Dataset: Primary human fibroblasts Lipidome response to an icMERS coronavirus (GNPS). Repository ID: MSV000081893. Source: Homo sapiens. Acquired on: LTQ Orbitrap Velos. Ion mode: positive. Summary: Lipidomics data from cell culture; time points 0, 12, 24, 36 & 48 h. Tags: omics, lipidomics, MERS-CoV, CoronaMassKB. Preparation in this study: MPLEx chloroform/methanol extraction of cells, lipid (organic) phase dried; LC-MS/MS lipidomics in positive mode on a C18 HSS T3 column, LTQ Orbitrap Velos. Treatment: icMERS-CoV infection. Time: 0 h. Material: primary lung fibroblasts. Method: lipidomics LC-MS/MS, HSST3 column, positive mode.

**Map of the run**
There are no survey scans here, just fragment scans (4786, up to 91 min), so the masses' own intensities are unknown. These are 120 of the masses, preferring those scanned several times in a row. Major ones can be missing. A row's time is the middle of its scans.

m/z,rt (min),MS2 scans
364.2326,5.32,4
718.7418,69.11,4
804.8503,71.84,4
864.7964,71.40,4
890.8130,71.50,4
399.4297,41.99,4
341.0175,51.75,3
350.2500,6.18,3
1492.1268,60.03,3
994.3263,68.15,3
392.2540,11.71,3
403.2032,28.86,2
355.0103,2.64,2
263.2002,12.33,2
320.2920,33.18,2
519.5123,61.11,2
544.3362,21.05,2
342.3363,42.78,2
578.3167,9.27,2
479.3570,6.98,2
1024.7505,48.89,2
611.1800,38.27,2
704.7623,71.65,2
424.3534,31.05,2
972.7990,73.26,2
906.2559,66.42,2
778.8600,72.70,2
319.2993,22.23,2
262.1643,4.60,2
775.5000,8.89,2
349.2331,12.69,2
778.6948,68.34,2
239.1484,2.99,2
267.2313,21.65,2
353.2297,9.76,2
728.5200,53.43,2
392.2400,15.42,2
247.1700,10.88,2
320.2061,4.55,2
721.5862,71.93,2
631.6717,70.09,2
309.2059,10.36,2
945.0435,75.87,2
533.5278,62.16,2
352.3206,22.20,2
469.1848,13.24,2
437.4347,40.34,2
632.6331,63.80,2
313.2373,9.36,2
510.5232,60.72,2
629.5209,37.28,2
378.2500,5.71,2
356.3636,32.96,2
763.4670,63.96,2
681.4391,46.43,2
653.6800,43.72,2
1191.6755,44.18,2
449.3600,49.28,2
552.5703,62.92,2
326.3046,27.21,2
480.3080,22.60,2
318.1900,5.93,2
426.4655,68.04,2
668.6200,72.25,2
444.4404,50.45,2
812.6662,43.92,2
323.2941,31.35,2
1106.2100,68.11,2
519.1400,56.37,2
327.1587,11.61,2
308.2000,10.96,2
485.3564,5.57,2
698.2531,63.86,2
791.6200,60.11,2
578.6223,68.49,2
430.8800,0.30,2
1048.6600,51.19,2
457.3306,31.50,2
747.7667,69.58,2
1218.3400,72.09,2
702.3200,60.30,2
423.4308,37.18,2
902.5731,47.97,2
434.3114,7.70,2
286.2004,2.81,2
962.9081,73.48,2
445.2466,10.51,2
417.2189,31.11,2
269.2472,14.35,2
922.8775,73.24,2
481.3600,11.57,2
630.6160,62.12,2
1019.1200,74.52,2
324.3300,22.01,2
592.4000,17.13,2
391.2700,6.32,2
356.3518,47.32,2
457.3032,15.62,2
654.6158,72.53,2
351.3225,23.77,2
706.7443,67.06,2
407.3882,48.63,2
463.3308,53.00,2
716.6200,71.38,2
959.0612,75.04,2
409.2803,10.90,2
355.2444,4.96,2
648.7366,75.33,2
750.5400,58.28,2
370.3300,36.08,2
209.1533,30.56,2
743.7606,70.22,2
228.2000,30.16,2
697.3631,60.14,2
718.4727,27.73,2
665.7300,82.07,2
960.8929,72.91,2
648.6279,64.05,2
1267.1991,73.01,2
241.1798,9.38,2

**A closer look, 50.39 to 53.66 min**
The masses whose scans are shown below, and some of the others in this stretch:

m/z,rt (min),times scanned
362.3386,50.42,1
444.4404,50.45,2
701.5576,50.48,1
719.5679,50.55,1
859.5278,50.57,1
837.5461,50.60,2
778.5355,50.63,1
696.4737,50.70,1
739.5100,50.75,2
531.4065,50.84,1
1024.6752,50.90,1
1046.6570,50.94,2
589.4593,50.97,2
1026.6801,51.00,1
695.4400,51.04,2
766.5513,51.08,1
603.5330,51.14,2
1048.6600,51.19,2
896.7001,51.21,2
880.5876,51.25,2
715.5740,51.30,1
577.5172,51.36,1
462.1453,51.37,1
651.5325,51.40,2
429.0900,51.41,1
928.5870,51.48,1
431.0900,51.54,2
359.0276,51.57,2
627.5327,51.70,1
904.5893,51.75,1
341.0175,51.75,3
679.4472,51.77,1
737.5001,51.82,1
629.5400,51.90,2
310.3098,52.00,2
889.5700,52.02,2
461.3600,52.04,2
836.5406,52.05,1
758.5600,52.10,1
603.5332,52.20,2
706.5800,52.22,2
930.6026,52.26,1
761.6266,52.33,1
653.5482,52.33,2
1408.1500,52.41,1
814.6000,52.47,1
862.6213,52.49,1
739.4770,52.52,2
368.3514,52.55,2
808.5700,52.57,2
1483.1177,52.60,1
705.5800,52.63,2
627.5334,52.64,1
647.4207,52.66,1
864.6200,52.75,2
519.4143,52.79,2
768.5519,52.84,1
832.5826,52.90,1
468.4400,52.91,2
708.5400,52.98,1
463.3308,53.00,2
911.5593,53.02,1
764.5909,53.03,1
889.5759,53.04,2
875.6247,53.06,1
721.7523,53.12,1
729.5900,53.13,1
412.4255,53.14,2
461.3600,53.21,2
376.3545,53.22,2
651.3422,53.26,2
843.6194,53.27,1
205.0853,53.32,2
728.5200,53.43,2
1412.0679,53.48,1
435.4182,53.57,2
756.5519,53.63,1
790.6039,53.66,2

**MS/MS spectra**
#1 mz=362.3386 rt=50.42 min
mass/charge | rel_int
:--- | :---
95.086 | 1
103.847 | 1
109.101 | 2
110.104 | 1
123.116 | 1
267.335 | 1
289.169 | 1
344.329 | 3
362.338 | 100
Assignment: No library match. Candidate ion formulas, none certain: C24H44NO+ 0.84. If right, neutral C24H43NO, [M+H]+. Assuming C24H44NO+: assigned product ions: 344.329 C24H42N+, 123.116 C9H15+, 109.101 C8H13+, 95.086 C7H11+. Losses from the precursor: H2O to 344.329.

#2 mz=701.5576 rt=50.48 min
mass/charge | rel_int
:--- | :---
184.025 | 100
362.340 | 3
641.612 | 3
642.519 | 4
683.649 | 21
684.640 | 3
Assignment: Tentative composition C39H78N2O6P+. This ion alone may not settle the call.

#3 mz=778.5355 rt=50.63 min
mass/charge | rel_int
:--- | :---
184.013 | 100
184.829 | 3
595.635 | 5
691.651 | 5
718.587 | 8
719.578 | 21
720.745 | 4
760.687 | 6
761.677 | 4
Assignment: Tentative composition C44H77NO8P+. Confidence 0.51.

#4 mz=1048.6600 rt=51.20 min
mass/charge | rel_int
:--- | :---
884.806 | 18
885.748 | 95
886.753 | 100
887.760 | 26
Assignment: Tentative composition C52H97NNaO18+. What was isolated is the M+2 isotope of that ion.

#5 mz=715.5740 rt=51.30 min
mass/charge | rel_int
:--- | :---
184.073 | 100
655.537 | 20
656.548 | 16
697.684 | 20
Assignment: [M+H]+ of SM 35:2;O2, C40H79N2O6P (rule-based lipid annotation). Only the total of carbons and double bonds is known.
Peak formulas, by exact mass: 184.073 = C5H15NO4P+; 655.537 = C39H76O5P+ loss of CH4N2O

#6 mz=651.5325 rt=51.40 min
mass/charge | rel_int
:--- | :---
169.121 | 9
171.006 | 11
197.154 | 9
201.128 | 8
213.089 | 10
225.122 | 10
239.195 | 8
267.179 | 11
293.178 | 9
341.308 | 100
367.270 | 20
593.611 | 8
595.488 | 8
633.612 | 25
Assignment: Ion formula C43H71O4+; adduct and structure open. A better scan would help confirm this.

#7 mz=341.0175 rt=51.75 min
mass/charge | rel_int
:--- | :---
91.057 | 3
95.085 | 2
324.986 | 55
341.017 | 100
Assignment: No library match. Candidate ion formulas, none certain: C14H14ClN2O2S2+ 0.27.

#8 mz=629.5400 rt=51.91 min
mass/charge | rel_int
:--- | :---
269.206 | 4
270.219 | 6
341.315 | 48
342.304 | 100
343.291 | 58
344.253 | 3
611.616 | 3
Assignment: Tentative composition C41H71O4+. What was isolated is the M+2 isotope of that ion.

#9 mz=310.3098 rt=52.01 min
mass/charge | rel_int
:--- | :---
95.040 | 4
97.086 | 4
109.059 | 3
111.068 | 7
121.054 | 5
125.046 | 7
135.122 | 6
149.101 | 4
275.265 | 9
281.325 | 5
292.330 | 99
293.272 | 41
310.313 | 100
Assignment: Ion formula C20H40NO+; adduct and structure open. A better scan would help confirm this.

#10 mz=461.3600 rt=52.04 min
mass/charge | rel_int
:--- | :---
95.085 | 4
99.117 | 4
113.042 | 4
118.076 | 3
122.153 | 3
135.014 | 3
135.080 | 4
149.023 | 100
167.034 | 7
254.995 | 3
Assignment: Ion C29H49O4+, likely [M+H]+ of C29H48O4; structure open. Confidence 0.94. Class: Benzene and substituted derivatives.
Structure candidates for C29H48O4 [M+H]+, most likely first: 1-O-decyl 2-O-undecyl benzene-1,2-dicarboxylate, CCCCCCCCCCCOC(=O)c1ccccc1C(=O)OCCCCCCCCCC (0.25); CCCCCCCCCCCCCCOC(=O)c1ccccc1C(=O)OC(C(C)C)C(C)C (0.04); 2-O-heptan-2-yl 1-O-tetradecyl benzene-1,2-dicarboxylate, CCCCCCCCCCCCCCOC(=O)c1ccccc1C(=O)OC(C)CCCCC (0.03); 1-O-decyl 2-O-(9-methyldecyl) benzene-1,2-dicarboxylate, CCCCCCCCCCOC(=O)c1ccccc1C(=O)OCCCCCCCCC(C)C (0.03); something else (0.65)
Peak formulas, by exact mass: 95.085 = C7H11+; 149.023 = C8H5O3+; 167.034 = C8H7O4+

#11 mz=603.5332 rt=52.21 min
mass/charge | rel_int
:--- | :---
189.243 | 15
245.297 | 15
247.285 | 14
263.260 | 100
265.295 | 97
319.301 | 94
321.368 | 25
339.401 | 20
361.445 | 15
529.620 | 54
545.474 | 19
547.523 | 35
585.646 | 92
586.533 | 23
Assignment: Tentative composition C39H71O4+.

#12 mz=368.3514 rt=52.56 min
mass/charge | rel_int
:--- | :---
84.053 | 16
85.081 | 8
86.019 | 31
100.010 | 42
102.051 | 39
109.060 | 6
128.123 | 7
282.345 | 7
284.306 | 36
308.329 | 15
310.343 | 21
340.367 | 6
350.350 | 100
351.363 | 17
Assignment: Tentative composition C23H46NO2+.

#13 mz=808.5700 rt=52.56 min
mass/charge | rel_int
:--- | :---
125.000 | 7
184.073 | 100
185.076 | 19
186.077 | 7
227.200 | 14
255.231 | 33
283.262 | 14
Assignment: Ion C42H83NO11P+, likely [M+H]+ of C42H82NO11P; structure open. Confidence 0.83. Class: Glycerophospholipids.
Peak formulas, by exact mass: 125.000 = C2H6O4P+; 184.073 = C5H15NO4P+; 227.200 = C14H27O2+; 255.231 = C16H31O2+; 283.262 = C18H35O2+

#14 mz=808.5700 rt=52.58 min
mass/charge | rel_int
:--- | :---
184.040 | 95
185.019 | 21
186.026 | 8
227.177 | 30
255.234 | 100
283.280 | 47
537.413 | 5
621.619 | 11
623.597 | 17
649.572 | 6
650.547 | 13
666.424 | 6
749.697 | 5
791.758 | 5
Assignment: Tentative composition C42H83NO11P+. A better scan would help confirm this. Confidence 0.86.
Peak formulas, by exact mass: 184.040 = C11H6NO2+; 185.019 = C4H10O6P+; 227.177 = C17H23+; 537.413 = C32H57O6+; 621.619 = C41H81O3+ loss of CH2NO8P; 623.597 = C40H79O4+ loss of C2H4NO7P; 650.547 = C36H77NO6P+ loss of C6H6O5

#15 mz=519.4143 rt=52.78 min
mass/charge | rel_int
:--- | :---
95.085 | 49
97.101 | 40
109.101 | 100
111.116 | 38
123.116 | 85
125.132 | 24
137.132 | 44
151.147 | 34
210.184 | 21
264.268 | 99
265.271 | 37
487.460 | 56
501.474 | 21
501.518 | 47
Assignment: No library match. Candidate ion formulas, none certain: C31H55N2O4+ 0.18. Small ions: 125.132 C9H17+, 123.116 C9H15+, 111.116 C8H15+, 109.101 C8H13+, 97.101 C7H13+, 95.085 C7H11+.

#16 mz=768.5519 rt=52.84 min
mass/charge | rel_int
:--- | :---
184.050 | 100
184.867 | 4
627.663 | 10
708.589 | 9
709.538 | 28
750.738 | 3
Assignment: Tentative composition C43H79NO8P+.

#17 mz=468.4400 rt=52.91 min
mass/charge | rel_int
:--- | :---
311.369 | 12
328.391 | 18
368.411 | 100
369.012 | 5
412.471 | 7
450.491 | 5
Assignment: Ion formula C29H58NO3+; adduct and structure open. A better scan would help confirm this.

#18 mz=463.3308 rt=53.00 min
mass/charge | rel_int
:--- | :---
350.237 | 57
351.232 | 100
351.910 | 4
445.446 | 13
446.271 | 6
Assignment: [M+H]+ of C30H42N2O2; a weak lead is 1,4-bis(octylamino)anthracene-9,10-dione, CCCCCCCCNc1ccc(NCCCCCCCC)c2c1C(=O)c1ccccc1C2=O or something close to it. Confidence 0.52. Class: Anthracenes. A better scan would help confirm this.
Structure candidates for C30H42N2O2 [M+H]+, most likely first: 1,4-bis(octylamino)anthracene-9,10-dione, CCCCCCCCNc1ccc(NCCCCCCCC)c2c1C(=O)c1ccccc1C2=O (0.23); 1,4-bis(2-ethylhexylamino)anthracene-9,10-dione, CCCCC(CC)CNc1ccc(NCC(CC)CCCC)c2c1C(=O)c1ccccc1C2=O (0.23); something else (0.54)
Peak formulas, by exact mass: 351.232 = C24H31O2+ loss of C6H12N2

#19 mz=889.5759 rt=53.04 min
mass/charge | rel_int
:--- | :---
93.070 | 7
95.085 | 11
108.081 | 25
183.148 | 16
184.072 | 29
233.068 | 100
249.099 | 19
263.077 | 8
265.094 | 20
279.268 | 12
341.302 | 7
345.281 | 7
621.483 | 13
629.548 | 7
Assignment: Tentative composition C47H86O13P+. Some main peaks are unassigned, so the spectrum may be mixed.

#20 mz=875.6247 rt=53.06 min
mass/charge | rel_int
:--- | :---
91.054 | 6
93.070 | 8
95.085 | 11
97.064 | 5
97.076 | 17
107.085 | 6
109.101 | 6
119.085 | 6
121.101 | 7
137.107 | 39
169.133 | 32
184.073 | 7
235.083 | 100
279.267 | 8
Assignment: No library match. No formula scored well. Small ions: 137.107 C8H13N2+, 121.101 C9H13+, 119.085 C9H11+, 109.101 C8H13+, 107.085 C8H11+, 97.076 C5H9N2+, 95.085 C7H11+, 93.070 C7H9+, 91.054 C7H7+.

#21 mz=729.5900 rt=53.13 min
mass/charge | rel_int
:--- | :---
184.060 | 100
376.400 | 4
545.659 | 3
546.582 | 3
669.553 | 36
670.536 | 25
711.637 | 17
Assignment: Tentative composition C41H82N2O6P+. A better scan would help confirm this.

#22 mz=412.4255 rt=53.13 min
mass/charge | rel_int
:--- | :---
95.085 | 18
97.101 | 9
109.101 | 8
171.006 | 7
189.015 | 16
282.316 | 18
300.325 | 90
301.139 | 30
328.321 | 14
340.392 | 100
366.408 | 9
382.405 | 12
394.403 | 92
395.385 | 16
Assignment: Tentative composition C25H54N3O+. A better scan would help confirm this. Confidence 0.76.
Peak formulas, by exact mass: 95.085 = C7H11+; 97.101 = C7H13+; 109.101 = C8H13+; 282.316 = C19H40N+ loss of C6H14N2O; 300.325 = C19H42NO+ loss of C6H12N2; 340.392 = C23H50N+ loss of C2H4N2O

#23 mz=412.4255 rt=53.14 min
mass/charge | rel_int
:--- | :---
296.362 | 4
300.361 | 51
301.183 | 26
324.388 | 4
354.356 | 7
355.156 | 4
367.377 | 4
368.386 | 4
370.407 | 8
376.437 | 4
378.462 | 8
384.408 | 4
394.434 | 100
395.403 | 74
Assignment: Tentative composition C25H54N3O+. A better scan would help confirm this. Some main peaks are unassigned, so the spectrum may be mixed.

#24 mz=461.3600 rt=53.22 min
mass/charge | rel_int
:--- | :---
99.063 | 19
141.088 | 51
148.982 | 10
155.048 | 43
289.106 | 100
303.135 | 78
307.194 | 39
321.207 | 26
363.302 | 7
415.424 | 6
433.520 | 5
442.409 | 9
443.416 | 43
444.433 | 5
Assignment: Ion formula C29H49O4+; adduct and structure open. A better scan would help confirm this. Some main peaks are unassigned, so the spectrum may be mixed.

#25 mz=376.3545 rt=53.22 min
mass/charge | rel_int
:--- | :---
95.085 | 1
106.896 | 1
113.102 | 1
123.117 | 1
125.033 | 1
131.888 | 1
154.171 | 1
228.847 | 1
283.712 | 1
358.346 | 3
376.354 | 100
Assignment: Tentative composition C25H46NO+. Confidence 0.70.
Peak formulas, by exact mass: 95.085 = C7H11+; 123.117 = C9H15+; 358.346 = C25H44N+ loss of H2O; 376.354 = precursor

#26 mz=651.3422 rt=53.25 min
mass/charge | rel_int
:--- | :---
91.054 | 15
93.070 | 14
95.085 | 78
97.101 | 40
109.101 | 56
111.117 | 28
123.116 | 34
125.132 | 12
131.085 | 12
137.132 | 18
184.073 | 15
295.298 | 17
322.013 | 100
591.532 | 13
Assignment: Tentative composition C34H51O12+. This spectrum alone may not be enough to confirm it. Confidence 0.60.
Peak formulas, by exact mass: 91.054 = C7H7+; 93.070 = C7H9+; 95.085 = C7H11+; 97.101 = C7H13+; 109.101 = C8H13+; 111.117 = C8H15+; 123.116 = C9H15+; 125.132 = C9H17+; 131.085 = C10H11+; 137.132 = C10H17+; 295.298 = C20H39O+

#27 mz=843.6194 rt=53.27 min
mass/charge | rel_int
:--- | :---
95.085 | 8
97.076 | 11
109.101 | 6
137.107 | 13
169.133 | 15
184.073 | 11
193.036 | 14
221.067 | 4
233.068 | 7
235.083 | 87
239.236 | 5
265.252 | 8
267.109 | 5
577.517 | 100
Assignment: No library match. No formula scored well. Small ions: 137.107 C8H13N2+, 109.101 C8H13+, 97.076 C5H9N2+, 95.085 C7H11+.

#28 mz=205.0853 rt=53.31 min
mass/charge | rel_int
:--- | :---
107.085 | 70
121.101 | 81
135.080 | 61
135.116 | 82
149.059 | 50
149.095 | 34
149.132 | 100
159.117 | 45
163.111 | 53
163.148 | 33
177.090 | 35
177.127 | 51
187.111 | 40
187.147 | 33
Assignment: Ion formula C12H13O3+; adduct and structure open.

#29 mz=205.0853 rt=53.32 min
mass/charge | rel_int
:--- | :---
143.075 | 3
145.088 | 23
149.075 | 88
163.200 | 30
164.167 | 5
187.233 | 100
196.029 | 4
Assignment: Ion formula C12H13O3+; adduct and structure open. A better scan would help confirm this. Some main peaks are unassigned, so the spectrum may be mixed.

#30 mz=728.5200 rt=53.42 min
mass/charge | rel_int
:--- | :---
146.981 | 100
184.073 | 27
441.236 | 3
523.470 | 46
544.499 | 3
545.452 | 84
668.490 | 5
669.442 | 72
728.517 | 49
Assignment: Ion C38H76NNaO8P+, likely [M+Na]+ of C38H76NO8P; structure open. Confidence 0.90. Class: Glycerophospholipids.
Peak formulas, by exact mass: 146.981 = C2H5NaO4P+; 669.442 = C35H67NaO8P+ loss of C3H9N; 728.517 = precursor

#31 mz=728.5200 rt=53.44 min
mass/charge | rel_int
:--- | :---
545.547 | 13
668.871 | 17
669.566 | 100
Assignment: Ion formula C38H76NNaO8P+; adduct and structure open. A better scan would help confirm this. Some main peaks are unassigned, so the spectrum may be mixed.

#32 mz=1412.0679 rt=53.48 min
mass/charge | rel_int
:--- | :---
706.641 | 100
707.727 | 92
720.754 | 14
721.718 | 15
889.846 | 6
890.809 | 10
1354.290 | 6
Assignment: Ion formula C76H153N2O16P2+; adduct and structure open. This ion alone may not settle the call. Some main peaks are unassigned, so the spectrum may be mixed.

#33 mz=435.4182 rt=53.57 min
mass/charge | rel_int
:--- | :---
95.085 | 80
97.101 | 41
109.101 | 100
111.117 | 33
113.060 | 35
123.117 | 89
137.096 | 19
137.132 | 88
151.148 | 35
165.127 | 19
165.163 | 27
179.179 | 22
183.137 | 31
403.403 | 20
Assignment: Ion C29H55O2+, likely [M+H]+ of C29H54O2; structure open. Confidence 0.79.
Peak formulas, by exact mass: 95.085 = C7H11+; 97.101 = C7H13+; 109.101 = C8H13+; 111.117 = C8H15+; 113.060 = C6H9O2+; 123.117 = C9H15+; 137.096 = C9H13O+; 137.132 = C10H17+; 151.148 = C11H19+; 165.127 = C11H17O+; 165.163 = C12H21+; 179.179 = C13H23+; 183.137 = C11H19O2+

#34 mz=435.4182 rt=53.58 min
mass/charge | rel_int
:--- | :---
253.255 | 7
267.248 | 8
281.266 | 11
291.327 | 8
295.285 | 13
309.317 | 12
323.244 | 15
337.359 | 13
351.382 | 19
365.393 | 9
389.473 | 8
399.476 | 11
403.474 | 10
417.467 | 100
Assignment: Ion formula C29H55O2+; adduct and structure open. A better scan would help confirm this. Some main peaks are unassigned, so the spectrum may be mixed.

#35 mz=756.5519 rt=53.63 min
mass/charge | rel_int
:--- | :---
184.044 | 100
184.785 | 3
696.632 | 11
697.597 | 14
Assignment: Tentative composition C42H79NO8P+. A better scan would help confirm this.

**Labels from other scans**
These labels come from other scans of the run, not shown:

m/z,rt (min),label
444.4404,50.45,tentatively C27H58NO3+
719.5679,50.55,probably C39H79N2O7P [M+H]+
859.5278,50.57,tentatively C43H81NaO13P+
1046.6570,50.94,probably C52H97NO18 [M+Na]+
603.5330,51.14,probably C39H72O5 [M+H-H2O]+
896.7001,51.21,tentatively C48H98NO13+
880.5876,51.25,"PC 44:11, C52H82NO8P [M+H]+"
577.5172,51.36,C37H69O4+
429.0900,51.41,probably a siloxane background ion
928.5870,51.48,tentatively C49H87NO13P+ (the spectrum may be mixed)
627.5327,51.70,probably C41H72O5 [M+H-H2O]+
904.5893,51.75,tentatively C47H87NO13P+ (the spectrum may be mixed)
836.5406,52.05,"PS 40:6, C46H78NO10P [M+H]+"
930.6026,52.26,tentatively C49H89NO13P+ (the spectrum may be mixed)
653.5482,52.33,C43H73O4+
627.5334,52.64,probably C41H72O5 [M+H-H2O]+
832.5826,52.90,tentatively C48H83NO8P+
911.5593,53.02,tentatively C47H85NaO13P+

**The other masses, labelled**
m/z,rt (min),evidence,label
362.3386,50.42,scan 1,unknown
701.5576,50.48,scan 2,tentatively C39H78N2O6P+
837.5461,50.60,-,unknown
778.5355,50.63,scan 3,tentatively C44H77NO8P+
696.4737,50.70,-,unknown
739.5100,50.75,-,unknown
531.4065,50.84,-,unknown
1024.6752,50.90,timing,probably [M+H]+ of the molecule that gives 1046.6570 (C52H97NO18)
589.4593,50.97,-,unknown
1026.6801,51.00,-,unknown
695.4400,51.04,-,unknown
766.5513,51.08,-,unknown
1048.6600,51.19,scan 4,perhaps an isotope peak of C52H97NNaO18+
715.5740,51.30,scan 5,"SM 35:2;O2, C40H79N2O6P [M+H]+"
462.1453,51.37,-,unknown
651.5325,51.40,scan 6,probably C43H71O4+
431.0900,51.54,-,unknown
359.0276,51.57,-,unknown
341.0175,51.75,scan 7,unknown
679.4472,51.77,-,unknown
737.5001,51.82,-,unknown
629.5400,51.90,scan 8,perhaps an isotope peak of C41H71O4+
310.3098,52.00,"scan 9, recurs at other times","probably C20H40NO+ (perhaps background, or a peak's tail)"
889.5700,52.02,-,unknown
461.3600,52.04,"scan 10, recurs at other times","probably C29H48O4 [M+H]+ (perhaps background, or a peak's tail)"
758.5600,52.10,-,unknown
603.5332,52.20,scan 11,tentatively C39H71O4+
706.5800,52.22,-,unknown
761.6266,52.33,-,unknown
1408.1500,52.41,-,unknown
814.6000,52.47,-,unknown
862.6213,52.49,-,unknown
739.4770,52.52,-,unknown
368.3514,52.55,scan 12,tentatively C23H46NO2+
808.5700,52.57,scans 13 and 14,probably C42H82NO11P [M+H]+
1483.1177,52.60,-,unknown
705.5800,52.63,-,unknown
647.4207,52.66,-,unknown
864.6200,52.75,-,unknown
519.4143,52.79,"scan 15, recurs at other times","unknown (perhaps background, or a peak's tail)"
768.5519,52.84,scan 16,tentatively C43H79NO8P+
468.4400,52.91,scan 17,probably C29H58NO3+
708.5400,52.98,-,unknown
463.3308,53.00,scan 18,"tentatively 1,4-bis(octylamino)anthracene-9,10-dione or an isomer, C30H42N2O2 [M+H]+, usually a lab contaminant"
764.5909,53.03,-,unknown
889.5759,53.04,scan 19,tentatively C47H86O13P+ (the spectrum may be mixed)
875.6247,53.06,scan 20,unknown
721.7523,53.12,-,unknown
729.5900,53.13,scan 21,tentatively C41H82N2O6P+
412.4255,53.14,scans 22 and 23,tentatively C25H54N3O+
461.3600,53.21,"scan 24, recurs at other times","probably C29H49O4+ (the spectrum may be mixed) (perhaps background, or a peak's tail)"
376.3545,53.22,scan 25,tentatively C25H46NO+
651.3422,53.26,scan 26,tentatively C34H51O12+
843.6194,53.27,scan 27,unknown
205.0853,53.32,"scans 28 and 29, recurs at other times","probably C12H13O3+ (perhaps background, or a peak's tail)"
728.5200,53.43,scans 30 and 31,probably C38H76NO8P [M+Na]+
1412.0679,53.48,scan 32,probably C76H153N2O16P2+ (the spectrum may be mixed)
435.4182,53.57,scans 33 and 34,probably C29H54O2 [M+H]+
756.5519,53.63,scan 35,tentatively C42H79NO8P+
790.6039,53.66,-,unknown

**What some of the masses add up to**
- At 50.94 min, 2 masses probably come from one molecule, C52H97NO18: 1046.6570 [M+Na]+ and 1024.6752 [M+H]+.